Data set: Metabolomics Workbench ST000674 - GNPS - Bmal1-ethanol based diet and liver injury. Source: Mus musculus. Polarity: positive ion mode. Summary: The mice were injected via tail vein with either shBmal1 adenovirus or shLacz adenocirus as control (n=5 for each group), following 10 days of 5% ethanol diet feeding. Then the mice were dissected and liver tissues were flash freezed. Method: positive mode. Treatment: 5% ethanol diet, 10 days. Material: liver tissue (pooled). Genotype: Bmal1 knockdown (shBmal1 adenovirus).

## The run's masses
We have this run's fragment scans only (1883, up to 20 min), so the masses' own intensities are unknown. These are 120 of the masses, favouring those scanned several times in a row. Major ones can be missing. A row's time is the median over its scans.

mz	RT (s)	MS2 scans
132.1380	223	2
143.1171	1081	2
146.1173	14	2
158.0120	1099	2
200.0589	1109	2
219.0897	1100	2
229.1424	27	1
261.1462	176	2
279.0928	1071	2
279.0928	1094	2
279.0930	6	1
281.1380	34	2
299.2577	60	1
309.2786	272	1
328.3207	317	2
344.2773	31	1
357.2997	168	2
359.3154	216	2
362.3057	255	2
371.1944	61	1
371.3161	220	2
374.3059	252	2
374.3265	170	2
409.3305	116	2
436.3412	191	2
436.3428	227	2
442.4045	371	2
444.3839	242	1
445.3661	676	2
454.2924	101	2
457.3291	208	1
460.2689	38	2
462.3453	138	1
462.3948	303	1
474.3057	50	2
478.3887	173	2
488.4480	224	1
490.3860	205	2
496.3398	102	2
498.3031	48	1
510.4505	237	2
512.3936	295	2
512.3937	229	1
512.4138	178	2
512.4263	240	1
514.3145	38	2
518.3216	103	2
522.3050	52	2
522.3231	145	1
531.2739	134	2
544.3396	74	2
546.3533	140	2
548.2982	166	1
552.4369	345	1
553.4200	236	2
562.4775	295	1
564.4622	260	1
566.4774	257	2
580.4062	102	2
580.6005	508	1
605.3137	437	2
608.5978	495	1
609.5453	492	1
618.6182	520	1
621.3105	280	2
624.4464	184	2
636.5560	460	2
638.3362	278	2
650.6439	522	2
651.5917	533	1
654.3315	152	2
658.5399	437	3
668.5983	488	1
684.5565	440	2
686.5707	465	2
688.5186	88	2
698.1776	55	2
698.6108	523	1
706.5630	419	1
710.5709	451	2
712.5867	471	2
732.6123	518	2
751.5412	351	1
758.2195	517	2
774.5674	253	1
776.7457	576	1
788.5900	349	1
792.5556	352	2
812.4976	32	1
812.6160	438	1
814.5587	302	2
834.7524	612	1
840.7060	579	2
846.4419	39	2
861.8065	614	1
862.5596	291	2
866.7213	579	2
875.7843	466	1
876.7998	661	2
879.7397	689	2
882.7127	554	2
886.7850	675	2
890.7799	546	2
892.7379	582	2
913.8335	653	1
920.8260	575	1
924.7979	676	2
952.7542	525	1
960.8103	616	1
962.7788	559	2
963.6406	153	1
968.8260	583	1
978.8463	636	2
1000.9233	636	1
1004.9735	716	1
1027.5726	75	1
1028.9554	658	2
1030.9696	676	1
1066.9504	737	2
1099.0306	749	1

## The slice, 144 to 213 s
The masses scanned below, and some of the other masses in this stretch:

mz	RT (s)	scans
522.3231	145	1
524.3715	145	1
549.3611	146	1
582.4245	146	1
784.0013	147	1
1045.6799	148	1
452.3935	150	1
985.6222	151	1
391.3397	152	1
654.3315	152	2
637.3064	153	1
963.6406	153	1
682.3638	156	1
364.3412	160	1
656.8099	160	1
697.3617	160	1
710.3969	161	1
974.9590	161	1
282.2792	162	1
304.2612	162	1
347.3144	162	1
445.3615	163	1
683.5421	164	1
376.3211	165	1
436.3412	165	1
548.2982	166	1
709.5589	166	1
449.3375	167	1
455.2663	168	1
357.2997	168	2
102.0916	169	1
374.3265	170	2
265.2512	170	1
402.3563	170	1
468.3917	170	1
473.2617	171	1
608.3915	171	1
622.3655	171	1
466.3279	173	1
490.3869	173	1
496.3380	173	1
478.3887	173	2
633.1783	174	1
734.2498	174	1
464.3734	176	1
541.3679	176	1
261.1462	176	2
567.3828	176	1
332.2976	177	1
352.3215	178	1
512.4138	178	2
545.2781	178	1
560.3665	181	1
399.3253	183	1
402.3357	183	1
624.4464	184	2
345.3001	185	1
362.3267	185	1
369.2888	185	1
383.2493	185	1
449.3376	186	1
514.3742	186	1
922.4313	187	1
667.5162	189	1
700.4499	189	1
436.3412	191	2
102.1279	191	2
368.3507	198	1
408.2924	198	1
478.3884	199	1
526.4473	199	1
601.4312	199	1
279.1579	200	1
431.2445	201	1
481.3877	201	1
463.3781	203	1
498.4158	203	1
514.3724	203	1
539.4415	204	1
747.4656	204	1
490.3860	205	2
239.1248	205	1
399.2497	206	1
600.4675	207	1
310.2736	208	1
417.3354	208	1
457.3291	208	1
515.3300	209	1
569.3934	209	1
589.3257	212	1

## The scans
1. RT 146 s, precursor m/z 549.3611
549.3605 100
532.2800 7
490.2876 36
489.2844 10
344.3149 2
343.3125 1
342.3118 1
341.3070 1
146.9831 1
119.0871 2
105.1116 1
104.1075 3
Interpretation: Neutral losses: C3H9N to 490.2876. By mass alone: 104.1075 C5H14NO+. Formula: undetermined. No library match.

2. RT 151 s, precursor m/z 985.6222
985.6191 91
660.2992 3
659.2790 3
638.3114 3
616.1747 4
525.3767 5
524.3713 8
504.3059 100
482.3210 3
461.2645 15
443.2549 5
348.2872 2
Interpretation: Ion formula probably C46H96N2NaO14P2+.

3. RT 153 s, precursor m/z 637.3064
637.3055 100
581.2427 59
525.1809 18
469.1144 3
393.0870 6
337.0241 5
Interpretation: Neutral losses: C4H8 to 581.2427. Ranked ion formulas (unconfirmed): C27H50NaO15+ 0.19. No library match.

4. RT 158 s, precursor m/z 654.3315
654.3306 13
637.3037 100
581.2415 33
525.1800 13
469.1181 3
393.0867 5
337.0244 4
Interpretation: Tentatively CC(C)(C)c1ccc(OP2(=O)OCC3(CO2)COP(=O)(Oc2ccc(C(C)(C)C)cc2C(C)(C)C)OC3)c(C(C)(C)C)c1 (C33H50O8P2, [M+NH4]+).
Candidates for C33H50O8P2 [M+NH4]+, with the chance of each: CC(C)(C)c1ccc(OP2(=O)OCC3(CO2)COP(=O)(Oc2ccc(C(C)(C)C)cc2C(C)(C)C)OC3)c(C(C)(C)C)c1 (63%); other (37%)
Peak formulas, by exact mass: 654.3306 C33H54NO8P2+ precursor; 637.3037 C33H51O8P2+ loss of NH3; 581.2415 C29H43O8P2+ loss of C4H11N; 525.1800 C25H35O8P2+; 393.0867 C15H23O8P2+

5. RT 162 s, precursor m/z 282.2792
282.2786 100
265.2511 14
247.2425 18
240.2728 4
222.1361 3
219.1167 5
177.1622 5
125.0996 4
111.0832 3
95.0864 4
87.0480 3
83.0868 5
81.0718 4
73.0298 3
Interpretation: A weak lead: FA 18:1 amide, C18H35NO, [M+H]+.

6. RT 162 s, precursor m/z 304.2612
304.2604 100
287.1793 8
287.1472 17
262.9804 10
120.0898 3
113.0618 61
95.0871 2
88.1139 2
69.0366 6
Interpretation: Elutes with scan 5, and the two masses fit one molecule, C18H35NO, as [M+H]+ there and [M+Na]+ here. The ion is then C18H35NNaO+.

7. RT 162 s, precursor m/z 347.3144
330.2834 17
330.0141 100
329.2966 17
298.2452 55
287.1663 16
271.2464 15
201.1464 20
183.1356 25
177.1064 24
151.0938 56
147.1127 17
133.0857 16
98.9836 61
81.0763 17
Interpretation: Ion formula probably C20H43O4+. This ion alone may not settle the call.

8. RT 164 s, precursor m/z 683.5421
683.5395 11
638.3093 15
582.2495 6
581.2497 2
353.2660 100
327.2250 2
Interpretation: Ion formula probably C38H76NaO8+.
Peak formulas, by exact mass: 683.5395 C38H76NaO8+ precursor; 353.2660 C19H38NaO4+

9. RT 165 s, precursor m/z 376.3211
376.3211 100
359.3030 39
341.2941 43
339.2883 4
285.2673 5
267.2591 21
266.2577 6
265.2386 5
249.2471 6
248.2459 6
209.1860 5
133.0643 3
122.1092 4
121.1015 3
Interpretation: By mass alone: 121.1015 C9H13+. Formula: undetermined. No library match.

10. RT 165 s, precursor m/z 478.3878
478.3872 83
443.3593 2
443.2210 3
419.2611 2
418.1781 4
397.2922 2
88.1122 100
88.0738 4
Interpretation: By mass alone: 88.1122 C5H14N+. Ranked ion formulas (unconfirmed): C29H52NO4+ 0.29. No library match.

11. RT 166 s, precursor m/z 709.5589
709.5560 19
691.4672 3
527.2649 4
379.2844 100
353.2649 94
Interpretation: Ranked ion formulas (unconfirmed): C40H78NaO8+ 0.29. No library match.

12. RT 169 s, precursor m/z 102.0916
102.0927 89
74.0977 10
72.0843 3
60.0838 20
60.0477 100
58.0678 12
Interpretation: Ion formula probably C5H12NO+.

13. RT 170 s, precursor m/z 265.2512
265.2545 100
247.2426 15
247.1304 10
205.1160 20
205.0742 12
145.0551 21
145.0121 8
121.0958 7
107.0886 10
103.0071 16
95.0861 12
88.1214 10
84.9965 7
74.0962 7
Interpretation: By mass alone: 95.0861 C7H11+. Formula: undetermined. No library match.

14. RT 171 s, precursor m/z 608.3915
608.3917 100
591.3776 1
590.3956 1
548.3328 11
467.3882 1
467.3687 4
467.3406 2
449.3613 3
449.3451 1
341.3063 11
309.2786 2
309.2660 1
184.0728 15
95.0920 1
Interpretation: Ion formula probably C30H59NO9P+. The call may need more than this one scan.
Peak formulas, by exact mass: 608.3917 C30H59NO9P+ precursor; 548.3328 C27H51NO8P+ loss of C3H8O; 449.3613 C28H49O4+; 341.3063 C21H41O3+; 309.2786 C20H37O2+; 184.0728 C5H15NO4P+

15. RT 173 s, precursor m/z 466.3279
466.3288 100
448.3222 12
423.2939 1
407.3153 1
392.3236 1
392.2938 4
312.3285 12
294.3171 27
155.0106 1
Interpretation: A weak lead: LPE O-18:1, C23H48NO6P, [M+H]+. This ion alone may not settle the call.
Peak formulas, by exact mass: 466.3288 C23H49NO6P+ precursor; 392.2938 C20H43NO4P+ loss of C3H6O2; 294.3171 C20H40N+; 155.0106 C3H8O5P+

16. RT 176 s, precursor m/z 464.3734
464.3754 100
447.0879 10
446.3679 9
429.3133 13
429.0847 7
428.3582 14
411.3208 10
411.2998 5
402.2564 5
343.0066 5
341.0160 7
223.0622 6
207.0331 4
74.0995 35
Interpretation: Ion formula probably C28H50NO4+.

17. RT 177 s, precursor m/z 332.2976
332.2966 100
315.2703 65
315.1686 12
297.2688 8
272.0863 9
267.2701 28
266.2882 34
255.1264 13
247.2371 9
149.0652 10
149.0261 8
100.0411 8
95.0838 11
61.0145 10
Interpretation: Neutral losses: NH3 to 315.2703. Formula: undetermined. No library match.

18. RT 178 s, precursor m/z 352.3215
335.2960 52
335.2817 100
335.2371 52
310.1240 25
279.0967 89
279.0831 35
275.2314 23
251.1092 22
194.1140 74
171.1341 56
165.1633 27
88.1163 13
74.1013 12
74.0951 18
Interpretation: Neutral losses: NH3 to 335.2960. By mass alone: 165.1633 C12H21+. Formula: undetermined. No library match.

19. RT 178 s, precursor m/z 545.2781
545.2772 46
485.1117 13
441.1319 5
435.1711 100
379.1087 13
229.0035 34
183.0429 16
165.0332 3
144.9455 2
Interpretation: Formula: undetermined. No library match.

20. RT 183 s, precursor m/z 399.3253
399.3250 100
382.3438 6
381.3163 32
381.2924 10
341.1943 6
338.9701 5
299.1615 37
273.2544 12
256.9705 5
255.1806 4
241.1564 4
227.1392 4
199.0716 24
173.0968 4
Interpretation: Ion formula probably C27H43O2+.

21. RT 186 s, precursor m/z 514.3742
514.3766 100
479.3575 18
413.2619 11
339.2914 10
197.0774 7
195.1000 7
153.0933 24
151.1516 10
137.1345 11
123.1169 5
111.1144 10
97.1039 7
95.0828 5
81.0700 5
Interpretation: Ion formula probably C28H52NO7+.

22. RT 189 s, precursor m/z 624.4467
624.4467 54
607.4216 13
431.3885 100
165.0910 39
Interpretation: Likely formula C35H58O8 ([M+NH4]+, ion C35H62NO8+).
Candidates for C35H58O8 [M+NH4]+, with the chance of each: Cc1c(C)c2c(c(C)c1OC1OC(C(=O)O)C(O)C(O)C1O)CCC(C)(CCCC(C)CCCC(C)CCCC(C)C)O2 (in silico) (23%); other (77%)
Peak formulas, by exact mass: 624.4467 C35H62NO8+ precursor; 607.4216 C35H59O8+ loss of NH3; 431.3885 C29H51O2+; 165.0910 C10H13O2+

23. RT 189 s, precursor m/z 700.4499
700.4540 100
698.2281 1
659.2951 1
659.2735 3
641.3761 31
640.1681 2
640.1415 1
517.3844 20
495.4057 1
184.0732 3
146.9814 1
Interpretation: Likely the lipid PC 27:1;O (C35H68NO9P, [M+Na]+).
Peak formulas, by exact mass: 700.4540 C35H68NNaO9P+ precursor; 641.3761 C32H59NaO9P+ loss of C3H9N; 517.3844 C30H54NaO5+

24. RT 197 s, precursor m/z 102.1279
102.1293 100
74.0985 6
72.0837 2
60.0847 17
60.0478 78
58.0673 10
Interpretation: Ion formula probably C6H16N+.

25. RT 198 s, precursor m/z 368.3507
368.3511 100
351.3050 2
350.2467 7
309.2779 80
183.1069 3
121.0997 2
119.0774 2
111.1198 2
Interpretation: Neutral losses: C3H9N to 309.2779. Ranked ion formulas (unconfirmed): C23H46NO2+ 0.49. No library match.

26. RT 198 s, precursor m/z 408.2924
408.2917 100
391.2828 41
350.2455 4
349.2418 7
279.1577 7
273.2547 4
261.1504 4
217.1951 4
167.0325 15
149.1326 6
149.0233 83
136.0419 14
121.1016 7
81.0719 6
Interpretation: By mass alone: 149.1326 C11H17+, 121.1016 C9H13+. Formula: undetermined. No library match.

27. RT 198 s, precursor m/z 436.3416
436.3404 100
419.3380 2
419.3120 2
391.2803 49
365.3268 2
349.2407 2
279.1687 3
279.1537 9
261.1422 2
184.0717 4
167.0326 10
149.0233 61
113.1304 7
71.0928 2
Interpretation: Ion formula probably C26H46NO4+. The call may need more than this one scan.

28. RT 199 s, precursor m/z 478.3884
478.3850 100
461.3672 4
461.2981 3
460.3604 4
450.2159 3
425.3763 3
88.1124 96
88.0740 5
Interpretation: By mass alone: 88.1124 C5H14N+. Ranked ion formulas (unconfirmed): C29H52NO4+ 0.66. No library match.

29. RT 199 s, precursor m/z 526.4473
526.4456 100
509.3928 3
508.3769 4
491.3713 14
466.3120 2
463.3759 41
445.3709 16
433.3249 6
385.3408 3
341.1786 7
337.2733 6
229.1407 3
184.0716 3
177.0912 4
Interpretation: Ion formula probably C31H60NO5+. The call may need more than this one scan.
Peak formulas, by exact mass: 526.4456 C31H60NO5+ precursor; 463.3759 C29H51O4+; 337.2733 C21H37O3+; 177.0912 C11H13O2+

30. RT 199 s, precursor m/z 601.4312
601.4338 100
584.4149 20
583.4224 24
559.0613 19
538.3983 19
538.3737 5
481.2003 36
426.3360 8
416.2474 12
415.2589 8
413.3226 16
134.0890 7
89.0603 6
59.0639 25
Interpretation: Neutral losses: H2O to 583.4224. By mass alone: 89.0603 C4H9O2+. Formula: undetermined. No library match.

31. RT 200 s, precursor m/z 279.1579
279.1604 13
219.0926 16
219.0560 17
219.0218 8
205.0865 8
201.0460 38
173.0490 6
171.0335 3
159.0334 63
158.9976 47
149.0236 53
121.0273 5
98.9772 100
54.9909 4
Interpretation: Reads as calcium adduct ion (CaC10H27N2O4+).

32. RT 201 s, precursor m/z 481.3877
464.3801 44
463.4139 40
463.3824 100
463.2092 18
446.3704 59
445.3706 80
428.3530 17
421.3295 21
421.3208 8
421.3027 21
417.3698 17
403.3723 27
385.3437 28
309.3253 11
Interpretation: Ion formula probably C29H53O5+. This ion alone may not settle the call.

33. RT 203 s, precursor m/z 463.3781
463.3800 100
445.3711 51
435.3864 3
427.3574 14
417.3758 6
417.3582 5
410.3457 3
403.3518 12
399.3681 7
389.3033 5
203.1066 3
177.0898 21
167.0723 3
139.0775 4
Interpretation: Ion formula probably C29H51O4+. The call may need more than this one scan.

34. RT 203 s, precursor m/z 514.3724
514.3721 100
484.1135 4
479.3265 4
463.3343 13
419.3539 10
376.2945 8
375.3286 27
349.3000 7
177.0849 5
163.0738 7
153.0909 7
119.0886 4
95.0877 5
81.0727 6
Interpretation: Ion formula probably C28H52NO7+.

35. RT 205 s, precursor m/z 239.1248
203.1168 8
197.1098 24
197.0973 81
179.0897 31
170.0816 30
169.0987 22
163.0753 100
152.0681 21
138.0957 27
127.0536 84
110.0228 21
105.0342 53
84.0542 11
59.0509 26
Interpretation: Formula: undetermined. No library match.

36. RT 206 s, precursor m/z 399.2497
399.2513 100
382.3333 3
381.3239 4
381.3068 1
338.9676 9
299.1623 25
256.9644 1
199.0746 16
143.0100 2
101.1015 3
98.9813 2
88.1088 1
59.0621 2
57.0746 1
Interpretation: Likely Tri(butoxyethyl)phosphate, CCCCOCCOP(=O)(OCCOCCCC)OCCOCCCC (C18H39O7P, [M+H]+).

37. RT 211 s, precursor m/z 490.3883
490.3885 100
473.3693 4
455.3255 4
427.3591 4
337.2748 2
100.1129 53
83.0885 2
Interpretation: Likely formula C30H51NO4 ([M+H]+, ion C30H52NO4+).
Peak formulas, by exact mass: 490.3885 C30H52NO4+ precursor; 427.3591 C29H47O2+ loss of CH5NO2; 337.2748 C21H37O3+; 100.1129 C6H14N+

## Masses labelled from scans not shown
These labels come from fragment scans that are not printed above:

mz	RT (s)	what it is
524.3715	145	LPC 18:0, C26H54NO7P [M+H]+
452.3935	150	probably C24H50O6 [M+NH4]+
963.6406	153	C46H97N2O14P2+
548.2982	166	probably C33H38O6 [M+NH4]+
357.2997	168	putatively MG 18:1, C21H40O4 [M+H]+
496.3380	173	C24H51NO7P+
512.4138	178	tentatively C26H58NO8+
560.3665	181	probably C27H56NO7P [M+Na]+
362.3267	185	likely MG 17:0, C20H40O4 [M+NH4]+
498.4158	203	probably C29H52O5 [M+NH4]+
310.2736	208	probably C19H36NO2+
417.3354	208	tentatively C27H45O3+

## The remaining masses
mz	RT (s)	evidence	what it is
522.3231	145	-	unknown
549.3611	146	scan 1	unknown
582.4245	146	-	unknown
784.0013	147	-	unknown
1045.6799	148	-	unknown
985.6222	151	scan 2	tentatively C46H96N2NaO14P2+
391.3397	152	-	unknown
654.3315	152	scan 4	tentatively CC(C)(C)c1ccc(OP2(=O)OCC3(CO2)COP(=O)(Oc2ccc(C(C)(C)C)cc2C(C)(C)C)OC3)c(C(C)(C)C)c1, C33H50O8P2 [M+NH4]+, usually a lab contaminant
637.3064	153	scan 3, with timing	probably [M+H]+ of the molecule that gives 654.3315 (C33H50O8P2), usually a lab contaminant
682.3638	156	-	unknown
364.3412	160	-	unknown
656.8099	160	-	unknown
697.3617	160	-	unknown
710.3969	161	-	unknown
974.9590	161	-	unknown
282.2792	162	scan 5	tentatively FA 18:1 amide, C18H35NO [M+H]+, usually a lab contaminant
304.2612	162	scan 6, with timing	probably [M+Na]+ of the molecule that gives 282.2792 (tentatively FA 18:1 amide), usually a lab contaminant
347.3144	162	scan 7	tentatively C20H43O4+
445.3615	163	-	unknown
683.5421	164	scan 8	tentatively C38H76NaO8+
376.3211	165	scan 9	unknown
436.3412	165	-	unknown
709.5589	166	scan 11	unknown
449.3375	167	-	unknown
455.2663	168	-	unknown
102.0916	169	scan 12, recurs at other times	tentatively C5H12NO+ (perhaps background, or a peak's tail)
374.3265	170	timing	probably [M+NH4]+ of the molecule that gives 357.2997 (putatively MG 18:1)
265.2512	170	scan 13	unknown
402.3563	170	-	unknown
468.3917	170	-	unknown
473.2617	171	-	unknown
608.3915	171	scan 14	tentatively C30H59NO9P+
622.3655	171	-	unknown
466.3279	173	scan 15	tentatively LPE O-18:1, C23H48NO6P [M+H]+
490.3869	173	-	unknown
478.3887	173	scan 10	unknown
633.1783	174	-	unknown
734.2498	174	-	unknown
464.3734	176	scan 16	tentatively C28H50NO4+
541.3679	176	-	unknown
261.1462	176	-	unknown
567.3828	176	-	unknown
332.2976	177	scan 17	unknown
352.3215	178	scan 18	unknown
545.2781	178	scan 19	unknown
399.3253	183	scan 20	tentatively C27H43O2+
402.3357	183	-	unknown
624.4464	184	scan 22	probably C35H58O8 [M+NH4]+
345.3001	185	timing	probably [M+H]+ of the molecule that gives 362.3267 (likely MG 17:0)
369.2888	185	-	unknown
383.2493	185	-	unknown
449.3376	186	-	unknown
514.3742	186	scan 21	tentatively C28H52NO7+
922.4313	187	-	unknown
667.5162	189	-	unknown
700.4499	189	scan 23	likely PC 27:1;O, C35H68NO9P [M+Na]+
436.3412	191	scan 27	tentatively C26H46NO4+
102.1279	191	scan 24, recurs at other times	tentatively C6H16N+ (perhaps background, or a peak's tail)
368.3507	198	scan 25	unknown
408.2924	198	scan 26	unknown
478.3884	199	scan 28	unknown
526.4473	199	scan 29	tentatively C31H60NO5+
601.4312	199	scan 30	unknown
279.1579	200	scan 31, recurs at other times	probably a calcium adduct ion (perhaps background, or a peak's tail)
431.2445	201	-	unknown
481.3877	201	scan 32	tentatively C29H53O5+
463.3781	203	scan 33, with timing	probably [M+H-H2O]+ of the molecule that gives 498.4158 (C29H52O5)
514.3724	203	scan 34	tentatively C28H52NO7+
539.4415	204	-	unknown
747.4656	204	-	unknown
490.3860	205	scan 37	probably C30H51NO4 [M+H]+
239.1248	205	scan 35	unknown
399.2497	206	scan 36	likely Tri(butoxyethyl)phosphate, C18H39O7P [M+H]+, usually a lab contaminant
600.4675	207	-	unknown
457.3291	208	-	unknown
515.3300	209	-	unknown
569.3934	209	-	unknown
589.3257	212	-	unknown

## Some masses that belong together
- At 152 s, 2 masses probably come from one molecule, tentatively CC(C)(C)c1ccc(OP2(=O)OCC3(CO2)COP(=O)(Oc2ccc(C(C)(C)C)cc2C(C)(C)C)OC3)c(C(C)(C)C)c1 (C33H50O8P2), usually a lab contaminant: 654.3315 [M+NH4]+ and 637.3064 [M+H]+.
- At 162 s, 2 masses probably come from one molecule, tentatively FA 18:1 amide (C18H35NO), usually a lab contaminant: 282.2792 [M+H]+ and 304.2612 [M+Na]+.
- At 168 s, 2 masses probably come from one molecule, putatively MG 18:1 (C21H40O4): 357.2997 [M+H]+ and 374.3265 [M+NH4]+.
- At 185 s, 2 masses probably come from one molecule, likely MG 17:0 (C20H40O4): 362.3267 [M+NH4]+ and 345.3001 [M+H]+.
- At 203 s, 2 masses probably come from one molecule, C29H52O5: 498.4158 [M+NH4]+ and 463.3781 [M+H-H2O]+.